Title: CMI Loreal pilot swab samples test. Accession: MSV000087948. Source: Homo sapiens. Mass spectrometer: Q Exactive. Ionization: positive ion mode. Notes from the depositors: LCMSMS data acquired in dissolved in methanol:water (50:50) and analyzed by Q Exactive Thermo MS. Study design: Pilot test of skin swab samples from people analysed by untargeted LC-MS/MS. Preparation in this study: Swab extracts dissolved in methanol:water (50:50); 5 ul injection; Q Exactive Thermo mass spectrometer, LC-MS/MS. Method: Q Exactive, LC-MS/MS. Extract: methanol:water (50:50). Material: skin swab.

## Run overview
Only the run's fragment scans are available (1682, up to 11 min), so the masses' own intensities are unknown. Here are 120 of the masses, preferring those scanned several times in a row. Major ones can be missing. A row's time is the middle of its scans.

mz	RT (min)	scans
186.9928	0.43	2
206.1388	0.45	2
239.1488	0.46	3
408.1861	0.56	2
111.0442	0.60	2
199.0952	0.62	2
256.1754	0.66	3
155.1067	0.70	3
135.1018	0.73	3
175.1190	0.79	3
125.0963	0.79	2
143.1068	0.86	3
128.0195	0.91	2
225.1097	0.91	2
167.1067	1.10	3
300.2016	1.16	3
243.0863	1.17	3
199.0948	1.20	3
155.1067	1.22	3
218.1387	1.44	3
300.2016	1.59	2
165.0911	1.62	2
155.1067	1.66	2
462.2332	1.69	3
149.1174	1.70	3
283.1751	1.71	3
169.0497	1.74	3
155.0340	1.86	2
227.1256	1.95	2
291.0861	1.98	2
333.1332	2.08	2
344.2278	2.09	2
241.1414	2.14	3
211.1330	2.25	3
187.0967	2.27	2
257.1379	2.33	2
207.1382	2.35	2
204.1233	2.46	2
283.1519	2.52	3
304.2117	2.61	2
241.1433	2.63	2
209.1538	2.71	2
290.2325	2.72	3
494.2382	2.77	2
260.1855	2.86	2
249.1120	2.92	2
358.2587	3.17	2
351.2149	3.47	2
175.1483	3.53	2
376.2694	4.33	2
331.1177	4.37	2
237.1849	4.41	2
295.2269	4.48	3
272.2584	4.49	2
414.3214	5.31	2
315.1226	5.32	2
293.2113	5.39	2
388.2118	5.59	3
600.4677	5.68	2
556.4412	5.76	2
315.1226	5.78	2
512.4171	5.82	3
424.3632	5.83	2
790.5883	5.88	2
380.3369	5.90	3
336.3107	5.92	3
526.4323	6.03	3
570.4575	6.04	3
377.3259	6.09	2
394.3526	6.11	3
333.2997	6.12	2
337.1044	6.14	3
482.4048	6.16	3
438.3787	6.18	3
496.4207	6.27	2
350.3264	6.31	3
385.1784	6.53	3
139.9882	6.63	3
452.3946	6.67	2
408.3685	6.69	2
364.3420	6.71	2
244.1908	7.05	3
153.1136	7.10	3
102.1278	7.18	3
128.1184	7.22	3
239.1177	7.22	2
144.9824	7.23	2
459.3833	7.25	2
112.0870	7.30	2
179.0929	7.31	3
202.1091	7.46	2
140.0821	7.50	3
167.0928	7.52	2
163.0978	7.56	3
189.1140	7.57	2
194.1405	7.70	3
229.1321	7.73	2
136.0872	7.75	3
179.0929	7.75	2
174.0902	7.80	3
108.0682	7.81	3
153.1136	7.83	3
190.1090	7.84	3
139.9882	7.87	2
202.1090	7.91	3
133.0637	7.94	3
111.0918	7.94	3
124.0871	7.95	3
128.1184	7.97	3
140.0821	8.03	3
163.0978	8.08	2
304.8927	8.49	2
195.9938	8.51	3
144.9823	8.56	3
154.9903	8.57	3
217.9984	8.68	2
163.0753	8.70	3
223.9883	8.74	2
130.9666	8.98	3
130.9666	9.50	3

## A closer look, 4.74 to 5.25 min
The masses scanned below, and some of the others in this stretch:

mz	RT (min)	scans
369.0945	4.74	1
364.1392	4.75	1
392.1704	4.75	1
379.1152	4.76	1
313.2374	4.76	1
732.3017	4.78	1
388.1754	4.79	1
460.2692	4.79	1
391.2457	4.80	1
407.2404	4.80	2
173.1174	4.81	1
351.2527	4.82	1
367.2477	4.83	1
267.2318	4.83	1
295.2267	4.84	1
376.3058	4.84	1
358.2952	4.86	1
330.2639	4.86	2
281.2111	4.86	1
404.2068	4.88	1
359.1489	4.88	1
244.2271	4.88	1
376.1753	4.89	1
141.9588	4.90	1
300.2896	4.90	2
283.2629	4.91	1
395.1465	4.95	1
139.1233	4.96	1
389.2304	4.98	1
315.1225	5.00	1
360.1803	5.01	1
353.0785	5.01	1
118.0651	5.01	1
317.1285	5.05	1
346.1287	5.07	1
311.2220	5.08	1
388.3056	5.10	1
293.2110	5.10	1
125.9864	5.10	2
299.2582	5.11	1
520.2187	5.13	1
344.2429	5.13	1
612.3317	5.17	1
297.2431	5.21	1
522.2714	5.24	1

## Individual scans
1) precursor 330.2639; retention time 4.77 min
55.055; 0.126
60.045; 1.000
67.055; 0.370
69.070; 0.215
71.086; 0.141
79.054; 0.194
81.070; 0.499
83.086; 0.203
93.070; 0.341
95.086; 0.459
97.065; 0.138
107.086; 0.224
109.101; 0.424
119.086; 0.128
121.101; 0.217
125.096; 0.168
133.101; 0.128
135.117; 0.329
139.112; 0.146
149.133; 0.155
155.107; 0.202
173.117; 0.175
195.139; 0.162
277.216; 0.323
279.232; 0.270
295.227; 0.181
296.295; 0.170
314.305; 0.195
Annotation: The ion is C18H36NO4+.
Peak assignments: 55.055: C4H7+; 67.055: C5H7+; 69.070: C5H9+; 71.086: C5H11+; 79.054: C6H7+; 81.070: C6H9+; 83.086: C6H11+; 93.070: C7H9+; 95.086: C7H11+; 97.065: C6H9O+; 107.086: C8H11+; 109.101: C8H13+; 119.086: C9H11+; 121.101: C9H13+; 125.096: C8H13O+; 133.101: C10H13+; 135.117: C10H15+; 139.112: C9H15O+; 149.133: C11H17+; 155.107: C9H15O2+; 173.117: C9H17O3+; 277.216: C18H29O2+; 295.227: C18H31O3+

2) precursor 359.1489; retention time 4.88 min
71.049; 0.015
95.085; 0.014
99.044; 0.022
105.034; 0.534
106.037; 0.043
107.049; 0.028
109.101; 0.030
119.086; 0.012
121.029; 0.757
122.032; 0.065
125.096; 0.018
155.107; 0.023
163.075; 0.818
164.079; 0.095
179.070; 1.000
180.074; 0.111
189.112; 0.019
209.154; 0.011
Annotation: Likely formula C20H22O6 ([M+H]+, ion C20H23O6+). Class: Benzene and substituted derivatives.
Peak assignments: 105.034: C7H5O+; 121.029: C7H5O2+; 163.075: C10H11O2+; 179.070: C10H11O3+

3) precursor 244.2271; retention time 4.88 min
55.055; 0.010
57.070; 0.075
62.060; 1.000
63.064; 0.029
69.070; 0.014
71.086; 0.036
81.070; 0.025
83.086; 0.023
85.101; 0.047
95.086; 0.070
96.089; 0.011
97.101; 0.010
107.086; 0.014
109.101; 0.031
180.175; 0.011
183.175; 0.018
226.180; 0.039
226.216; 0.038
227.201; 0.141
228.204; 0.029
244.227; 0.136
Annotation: Putatively N-lauroylethanolamine (C14H29NO2, [M+H]+): C(CCC)CCCCCCCC(=O)NCCO Chain isomers are possible. (Organic nitrogen compounds > Organonitrogen compounds).
Peak assignments: 55.055: C4H7+; 57.070: C4H9+; 62.060: C2H8NO+; 71.086: C5H11+; 81.070: C6H9+; 95.086: C7H11+; 109.101: C8H13+; 183.175: C12H23O+; 226.216: C14H28NO+; 227.201: C14H27O2+; 244.227: C14H30NO2+ precursor

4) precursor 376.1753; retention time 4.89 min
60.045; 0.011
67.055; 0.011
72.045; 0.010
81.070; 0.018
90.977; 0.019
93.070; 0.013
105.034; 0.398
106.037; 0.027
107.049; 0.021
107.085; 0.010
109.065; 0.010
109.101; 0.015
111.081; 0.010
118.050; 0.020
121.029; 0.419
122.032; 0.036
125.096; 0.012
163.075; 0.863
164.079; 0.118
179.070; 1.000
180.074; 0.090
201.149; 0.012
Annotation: Elutes with scan 2, and together they fit one molecule, C20H22O6, as [M+H]+ there and [M+NH4]+ here. So this ion is probably C20H26NO6+.
Peak assignments: 105.034: C7H5O+; 121.029: C7H5O2+; 163.075: C10H11O2+; 179.070: C10H11O3+

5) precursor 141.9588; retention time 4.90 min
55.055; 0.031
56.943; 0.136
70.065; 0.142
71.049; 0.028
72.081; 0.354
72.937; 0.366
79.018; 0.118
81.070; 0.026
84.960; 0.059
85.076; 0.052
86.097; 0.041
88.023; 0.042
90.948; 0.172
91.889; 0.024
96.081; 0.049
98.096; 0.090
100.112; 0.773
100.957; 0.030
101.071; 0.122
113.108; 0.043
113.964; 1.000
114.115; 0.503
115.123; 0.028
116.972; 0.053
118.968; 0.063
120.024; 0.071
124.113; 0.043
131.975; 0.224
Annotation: Neutral losses: CO to 113.964. No confident formula. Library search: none.

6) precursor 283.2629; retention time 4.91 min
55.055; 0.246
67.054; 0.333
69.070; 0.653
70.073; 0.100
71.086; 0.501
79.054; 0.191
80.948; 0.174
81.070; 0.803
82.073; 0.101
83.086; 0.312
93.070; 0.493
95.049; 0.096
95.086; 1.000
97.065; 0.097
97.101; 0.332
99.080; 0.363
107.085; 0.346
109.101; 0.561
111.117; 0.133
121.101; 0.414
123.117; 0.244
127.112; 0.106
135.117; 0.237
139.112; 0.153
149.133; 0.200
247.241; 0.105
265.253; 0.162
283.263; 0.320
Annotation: Likely formula C18H34O2 ([M+H]+, ion C18H35O2+).
Peak assignments: 55.055: C4H7+; 67.054: C5H7+; 69.070: C5H9+; 71.086: C5H11+; 79.054: C6H7+; 81.070: C6H9+; 83.086: C6H11+; 93.070: C7H9+; 95.049: C6H7O+; 95.086: C7H11+; 97.065: C6H9O+; 97.101: C7H13+; 99.080: C6H11O+; 107.085: C8H11+; 109.101: C8H13+; 111.117: C8H15+; 121.101: C9H13+; 123.117: C9H15+; 127.112: C8H15O+; 135.117: C10H15+; 139.112: C9H15O+; 149.133: C11H17+; 247.241: C18H31+; 265.253: C18H33O+; 283.263: C18H35O2+ precursor

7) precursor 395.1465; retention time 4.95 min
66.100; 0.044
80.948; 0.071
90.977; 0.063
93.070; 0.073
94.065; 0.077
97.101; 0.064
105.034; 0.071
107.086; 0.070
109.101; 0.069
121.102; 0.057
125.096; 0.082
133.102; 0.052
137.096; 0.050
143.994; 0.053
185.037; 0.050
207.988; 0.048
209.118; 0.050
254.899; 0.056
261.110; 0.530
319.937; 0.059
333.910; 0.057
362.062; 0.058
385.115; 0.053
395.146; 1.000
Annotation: Best ion formula, uncertain: C21H24NaO6+.
Peak assignments: 93.070: C7H9+; 97.101: C7H13+; 105.034: C7H5O+; 107.086: C8H11+; 109.101: C8H13+; 121.102: C9H13+; 125.096: C8H13O+; 133.102: C10H13+; 137.096: C9H13O+; 209.118: C12H17O3+; 261.110: C13H18NaO4+; 395.146: C21H24NaO6+ precursor

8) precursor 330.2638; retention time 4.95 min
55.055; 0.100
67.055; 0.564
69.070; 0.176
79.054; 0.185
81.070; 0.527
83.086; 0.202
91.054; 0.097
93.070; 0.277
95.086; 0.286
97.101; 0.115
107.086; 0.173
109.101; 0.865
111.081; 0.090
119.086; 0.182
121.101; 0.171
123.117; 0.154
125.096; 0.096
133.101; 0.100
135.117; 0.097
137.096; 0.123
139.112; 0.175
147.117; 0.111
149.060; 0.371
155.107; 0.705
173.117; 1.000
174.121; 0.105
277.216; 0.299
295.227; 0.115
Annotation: The ion is C18H36NO4+.
Peak assignments: 55.055: C4H7+; 67.055: C5H7+; 69.070: C5H9+; 79.054: C6H7+; 81.070: C6H9+; 83.086: C6H11+; 91.054: C7H7+; 93.070: C7H9+; 95.086: C7H11+; 97.101: C7H13+; 107.086: C8H11+; 109.101: C8H13+; 111.081: C7H11O+; 119.086: C9H11+; 121.101: C9H13+; 123.117: C9H15+; 125.096: C8H13O+; 133.101: C10H13+; 135.117: C10H15+; 137.096: C9H13O+; 139.112: C9H15O+; 147.117: C11H15+; 149.060: C9H9O2+; 155.107: C9H15O2+; 173.117: C9H17O3+; 277.216: C18H29O2+; 295.227: C18H31O3+

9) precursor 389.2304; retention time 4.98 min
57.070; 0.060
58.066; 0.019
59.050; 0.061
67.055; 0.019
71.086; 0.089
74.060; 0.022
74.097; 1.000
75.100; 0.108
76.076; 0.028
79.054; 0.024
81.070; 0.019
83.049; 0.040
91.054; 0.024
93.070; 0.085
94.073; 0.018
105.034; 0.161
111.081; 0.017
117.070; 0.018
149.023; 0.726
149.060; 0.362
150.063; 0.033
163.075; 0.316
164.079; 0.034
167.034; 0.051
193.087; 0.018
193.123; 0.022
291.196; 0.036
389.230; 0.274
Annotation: Fragments with one fitting formula: 93.070 C7H9+, 74.097 C4H12N+, 71.086 C5H11+, 59.050 C3H7O+, 57.070 C4H9+. No confident formula. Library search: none.

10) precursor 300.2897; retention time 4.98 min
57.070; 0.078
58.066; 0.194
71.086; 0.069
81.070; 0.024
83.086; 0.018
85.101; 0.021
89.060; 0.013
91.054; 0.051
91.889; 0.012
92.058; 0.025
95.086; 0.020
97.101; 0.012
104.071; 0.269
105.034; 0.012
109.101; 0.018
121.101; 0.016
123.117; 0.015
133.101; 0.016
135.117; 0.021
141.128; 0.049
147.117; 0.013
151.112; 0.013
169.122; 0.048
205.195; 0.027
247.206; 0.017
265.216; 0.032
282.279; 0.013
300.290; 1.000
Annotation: Elutes with scan 6, and together they fit one molecule, C18H34O2, as [M+H]+ there and [M+NH4]+ here. So this ion is probably C18H38NO2+.
Peak assignments: 57.070: C4H9+; 58.066: C3H8N+; 71.086: C5H11+; 81.070: C6H9+; 83.086: C6H11+; 85.101: C6H13+; 91.054: C7H7+; 95.086: C7H11+; 97.101: C7H13+; 104.071: C4H10NO2+; 109.101: C8H13+; 121.101: C9H13+; 123.117: C9H15+; 133.101: C10H13+; 135.117: C10H15+; 141.128: C9H17O+; 147.117: C11H15+; 151.112: C10H15O+; 205.195: C15H25+; 282.279: C18H36NO+; 300.290: C18H38NO2+ precursor

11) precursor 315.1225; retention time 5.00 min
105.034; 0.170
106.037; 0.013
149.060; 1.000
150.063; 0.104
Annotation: Tentatively Diethylene glycol dibenzoate, O=C(OCCOCCOC(=O)c1ccccc1)c1ccccc1 (C18H18O5, [M+H]+).
Chance of each structure for C18H18O5 [M+H]+: 56% Diethylene glycol dibenzoate, O=C(OCCOCCOC(=O)c1ccccc1)c1ccccc1; 44% not listed
Peak assignments: 105.034: C7H5O+; 149.060: C9H9O2+

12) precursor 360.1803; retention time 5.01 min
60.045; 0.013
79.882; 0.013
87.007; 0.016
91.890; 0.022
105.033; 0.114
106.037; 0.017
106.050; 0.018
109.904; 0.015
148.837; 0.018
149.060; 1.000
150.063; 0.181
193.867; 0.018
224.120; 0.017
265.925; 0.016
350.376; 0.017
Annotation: Best ion formula, uncertain: C20H26NO5+.
Peak assignments: 105.033: C7H5O+; 149.060: C9H9O2+

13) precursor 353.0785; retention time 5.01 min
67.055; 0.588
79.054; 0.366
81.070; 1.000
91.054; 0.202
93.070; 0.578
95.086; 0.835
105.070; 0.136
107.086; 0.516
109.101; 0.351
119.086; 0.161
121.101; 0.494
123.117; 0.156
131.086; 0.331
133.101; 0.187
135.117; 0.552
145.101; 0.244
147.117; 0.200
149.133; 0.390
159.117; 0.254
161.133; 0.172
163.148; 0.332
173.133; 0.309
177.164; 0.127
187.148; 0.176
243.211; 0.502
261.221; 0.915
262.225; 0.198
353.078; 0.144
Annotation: Elutes with scan 11, and the two masses fit one molecule, C18H18O5, as [M+H]+ there and [M+K]+ here. Likely Diethylene glycol dibenzoate, O=C(OCCOCCOC(=O)c1ccccc1)c1ccccc1 (C18H18O5, [M+K]+). This ion alone may not settle the call.
Peak assignments: 67.055: C5H7+; 79.054: C6H7+; 81.070: C6H9+; 91.054: C7H7+; 93.070: C7H9+; 95.086: C7H11+; 105.070: C8H9+; 107.086: C8H11+; 109.101: C8H13+; 119.086: C9H11+; 121.101: C9H13+; 131.086: C10H11+; 133.101: C10H13+; 135.117: C10H15+; 145.101: C11H13+; 147.117: C11H15+; 159.117: C12H15+; 353.078: C18H18KO5+ precursor

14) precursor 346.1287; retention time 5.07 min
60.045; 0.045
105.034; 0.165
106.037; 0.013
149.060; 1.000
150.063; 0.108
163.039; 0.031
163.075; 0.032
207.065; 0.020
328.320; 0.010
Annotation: Likely formula C18H16O6 ([M+NH4]+, ion C18H20NO6+). Class: Benzene and substituted derivatives.
Peak assignments: 105.034: C7H5O+; 149.060: C9H9O2+

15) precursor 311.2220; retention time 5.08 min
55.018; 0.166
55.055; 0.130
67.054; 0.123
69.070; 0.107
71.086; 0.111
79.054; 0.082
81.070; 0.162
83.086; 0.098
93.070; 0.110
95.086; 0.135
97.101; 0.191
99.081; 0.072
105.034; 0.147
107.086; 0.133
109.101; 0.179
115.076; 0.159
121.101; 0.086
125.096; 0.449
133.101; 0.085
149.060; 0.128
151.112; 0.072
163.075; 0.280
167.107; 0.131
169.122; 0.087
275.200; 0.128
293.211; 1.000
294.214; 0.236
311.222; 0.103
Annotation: The ion is C18H31O4+.
Peak assignments: 55.018: C3H3O+; 55.055: C4H7+; 67.054: C5H7+; 69.070: C5H9+; 71.086: C5H11+; 79.054: C6H7+; 81.070: C6H9+; 83.086: C6H11+; 93.070: C7H9+; 95.086: C7H11+; 97.101: C7H13+; 99.081: C6H11O+; 105.034: C7H5O+; 107.086: C8H11+; 109.101: C8H13+; 115.076: C6H11O2+; 121.101: C9H13+; 125.096: C8H13O+; 133.101: C10H13+; 149.060: C9H9O2+; 151.112: C10H15O+; 163.075: C10H11O2+; 167.107: C10H15O2+; 169.122: C10H17O2+; 275.200: C18H27O2+; 293.211: C18H29O3+; 311.222: C18H31O4+ precursor

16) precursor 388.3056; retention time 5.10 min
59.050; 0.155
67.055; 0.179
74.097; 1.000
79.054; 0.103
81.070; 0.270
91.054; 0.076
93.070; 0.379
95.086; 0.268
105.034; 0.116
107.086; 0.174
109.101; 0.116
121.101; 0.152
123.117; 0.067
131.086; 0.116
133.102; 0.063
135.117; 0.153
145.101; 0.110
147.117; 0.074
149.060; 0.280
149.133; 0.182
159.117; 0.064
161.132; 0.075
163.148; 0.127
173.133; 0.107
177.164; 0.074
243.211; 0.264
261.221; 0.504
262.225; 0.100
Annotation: The ion is C21H42NO5+.
Peak assignments: 59.050: C3H7O+; 67.055: C5H7+; 79.054: C6H7+; 81.070: C6H9+; 91.054: C7H7+; 93.070: C7H9+; 95.086: C7H11+; 105.034: C7H5O+; 107.086: C8H11+; 109.101: C8H13+; 121.101: C9H13+; 123.117: C9H15+; 131.086: C10H11+; 133.102: C10H13+; 135.117: C10H15+; 145.101: C11H13+; 147.117: C11H15+; 149.060: C9H9O2+; 149.133: C11H17+; 159.117: C12H15+; 161.132: C12H17+; 163.148: C12H19+; 173.133: C13H17+; 177.164: C13H21+; 243.211: C18H27+; 261.221: C18H29O+

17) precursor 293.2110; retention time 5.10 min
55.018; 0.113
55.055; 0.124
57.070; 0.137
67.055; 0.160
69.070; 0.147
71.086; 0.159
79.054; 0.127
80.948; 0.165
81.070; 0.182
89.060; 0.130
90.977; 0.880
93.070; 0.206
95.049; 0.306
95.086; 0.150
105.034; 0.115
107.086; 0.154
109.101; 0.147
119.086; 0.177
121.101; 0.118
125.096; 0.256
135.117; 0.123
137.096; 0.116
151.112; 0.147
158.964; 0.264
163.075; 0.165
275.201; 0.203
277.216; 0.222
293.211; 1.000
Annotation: The ion is C18H29O3+. This scan alone may not settle the call.
Peak assignments: 55.018: C3H3O+; 55.055: C4H7+; 57.070: C4H9+; 67.055: C5H7+; 69.070: C5H9+; 71.086: C5H11+; 79.054: C6H7+; 81.070: C6H9+; 93.070: C7H9+; 95.049: C6H7O+; 95.086: C7H11+; 105.034: C7H5O+; 107.086: C8H11+; 109.101: C8H13+; 119.086: C9H11+; 121.101: C9H13+; 125.096: C8H13O+; 135.117: C10H15+; 137.096: C9H13O+; 151.112: C10H15O+; 163.075: C10H11O2+; 275.201: C18H27O2+; 293.211: C18H29O3+ precursor

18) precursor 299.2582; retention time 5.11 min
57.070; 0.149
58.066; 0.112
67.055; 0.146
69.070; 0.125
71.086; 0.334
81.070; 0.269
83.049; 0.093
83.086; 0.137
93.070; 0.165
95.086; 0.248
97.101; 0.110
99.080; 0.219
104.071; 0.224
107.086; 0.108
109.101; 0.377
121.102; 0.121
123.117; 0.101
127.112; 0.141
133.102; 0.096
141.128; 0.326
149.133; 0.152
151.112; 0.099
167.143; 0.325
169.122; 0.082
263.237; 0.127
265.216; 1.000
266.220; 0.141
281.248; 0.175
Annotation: A weak lead: FA 18:1;O, C18H34O3, [M+H]+.
Peak assignments: 57.070: C4H9+; 67.055: C5H7+; 69.070: C5H9+; 71.086: C5H11+; 81.070: C6H9+; 83.049: C5H7O+; 83.086: C6H11+; 93.070: C7H9+; 95.086: C7H11+; 97.101: C7H13+; 99.080: C6H11O+; 107.086: C8H11+; 109.101: C8H13+; 121.102: C9H13+; 123.117: C9H15+; 127.112: C8H15O+; 133.102: C10H13+; 141.128: C9H17O+; 149.133: C11H17+; 151.112: C10H15O+; 167.143: C11H19O+; 169.122: C10H17O2+; 263.237: C18H31O+; 265.216: C17H29O2+; 281.248: C18H33O2+

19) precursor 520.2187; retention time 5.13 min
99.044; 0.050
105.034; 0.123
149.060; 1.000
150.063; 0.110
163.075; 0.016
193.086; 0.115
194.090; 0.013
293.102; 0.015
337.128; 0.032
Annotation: Likely formula C26H30O10 ([M+NH4]+, ion C26H34NO10+). Class: Benzene and substituted derivatives.
Chance of each structure for C26H30O10 [M+NH4]+: 23% O=C(CCC(=O)OCCOCCOC(=O)c1ccccc1)OCCOCCOC(=O)c1ccccc1 (in silico); 77% not listed
Peak assignments: 99.044: C5H7O2+; 105.034: C7H5O+; 149.060: C9H9O2+; 193.086: C11H13O3+

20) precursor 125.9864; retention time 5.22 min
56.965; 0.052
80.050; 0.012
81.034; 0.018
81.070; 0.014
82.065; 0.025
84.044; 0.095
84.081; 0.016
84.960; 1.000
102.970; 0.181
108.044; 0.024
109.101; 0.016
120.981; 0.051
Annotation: Likely calcium adduct ion: CaC3H4NO2+.

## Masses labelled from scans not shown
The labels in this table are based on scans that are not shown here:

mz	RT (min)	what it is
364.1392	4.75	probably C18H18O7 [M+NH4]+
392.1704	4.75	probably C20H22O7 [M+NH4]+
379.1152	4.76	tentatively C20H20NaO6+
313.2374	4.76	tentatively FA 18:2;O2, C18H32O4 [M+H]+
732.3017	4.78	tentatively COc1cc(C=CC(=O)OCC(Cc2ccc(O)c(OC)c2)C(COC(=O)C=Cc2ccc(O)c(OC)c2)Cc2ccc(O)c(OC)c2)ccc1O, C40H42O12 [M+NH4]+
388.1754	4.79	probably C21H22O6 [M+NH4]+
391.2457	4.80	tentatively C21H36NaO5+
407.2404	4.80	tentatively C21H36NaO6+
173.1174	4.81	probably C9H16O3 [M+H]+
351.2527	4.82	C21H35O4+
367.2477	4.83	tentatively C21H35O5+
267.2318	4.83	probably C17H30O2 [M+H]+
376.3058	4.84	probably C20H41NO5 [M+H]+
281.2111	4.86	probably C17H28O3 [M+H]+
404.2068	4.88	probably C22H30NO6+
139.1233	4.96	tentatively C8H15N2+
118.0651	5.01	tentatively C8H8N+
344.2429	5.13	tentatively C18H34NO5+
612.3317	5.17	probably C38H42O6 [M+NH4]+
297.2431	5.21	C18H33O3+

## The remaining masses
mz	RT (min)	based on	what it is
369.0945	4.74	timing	probably [M+Na]+ of the molecule that gives 364.1392 (C18H18O7)
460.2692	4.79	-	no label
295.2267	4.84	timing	probably [M+H-H2O]+ of the molecule that gives 313.2374 (tentatively FA 18:2;O2)
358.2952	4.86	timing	probably [M+H-H2O]+ of the molecule that gives 376.3058 (C20H41NO5)
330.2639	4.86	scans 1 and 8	C18H36NO4+
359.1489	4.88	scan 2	probably C20H22O6 [M+H]+
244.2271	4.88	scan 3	putatively N-lauroylethanolamine or an isomer, C14H29NO2 [M+H]+
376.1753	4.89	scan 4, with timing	probably [M+NH4]+ of the molecule that gives 359.1489 (C20H22O6)
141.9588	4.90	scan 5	no label
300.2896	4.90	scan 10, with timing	probably [M+NH4]+ of the molecule that gives 283.2629 (C18H34O2)
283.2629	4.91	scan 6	probably C18H34O2 [M+H]+
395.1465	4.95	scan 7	tentatively C21H24NaO6+
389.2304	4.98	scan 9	no label
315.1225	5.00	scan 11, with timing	probably [M+H]+ of the molecule that gives 353.0785 (likely Diethylene glycol dibenzoate), usually a lab contaminant
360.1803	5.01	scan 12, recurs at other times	tentatively C20H26NO5+ (perhaps background, or a peak's tail)
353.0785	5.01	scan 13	likely Diethylene glycol dibenzoate, C18H18O5 [M+K]+, usually a lab contaminant
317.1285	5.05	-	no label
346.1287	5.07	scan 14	probably C18H16O6 [M+NH4]+
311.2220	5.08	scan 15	C18H31O4+
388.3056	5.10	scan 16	C21H42NO5+
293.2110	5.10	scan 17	probably C18H29O3+
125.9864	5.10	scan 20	probably a calcium adduct ion
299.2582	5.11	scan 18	tentatively FA 18:1;O, C18H34O3 [M+H]+
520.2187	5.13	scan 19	probably C26H30O10 [M+NH4]+
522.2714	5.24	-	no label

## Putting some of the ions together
- At 4.75 min, 2 masses probably come from one molecule, C18H18O7: 364.1392 [M+NH4]+ and 369.0945 [M+Na]+.
- At 4.76 min, 2 masses probably come from one molecule, tentatively FA 18:2;O2 (C18H32O4): 313.2374 [M+H]+ and 295.2267 [M+H-H2O]+.
- At 4.84 min, 2 masses probably come from one molecule, C20H41NO5: 376.3058 [M+H]+ and 358.2952 [M+H-H2O]+.
- At 4.88 min, 2 masses probably come from one molecule, C20H22O6: 359.1489 [M+H]+ and 376.1753 [M+NH4]+.
- At 4.91 min, 2 masses probably come from one molecule, C18H34O2: 283.2629 [M+H]+ and 300.2896 [M+NH4]+.
- At 5.01 min, 2 masses probably come from one molecule, likely Diethylene glycol dibenzoate (C18H18O5), usually a lab contaminant: 353.0785 [M+K]+ and 315.1225 [M+H]+.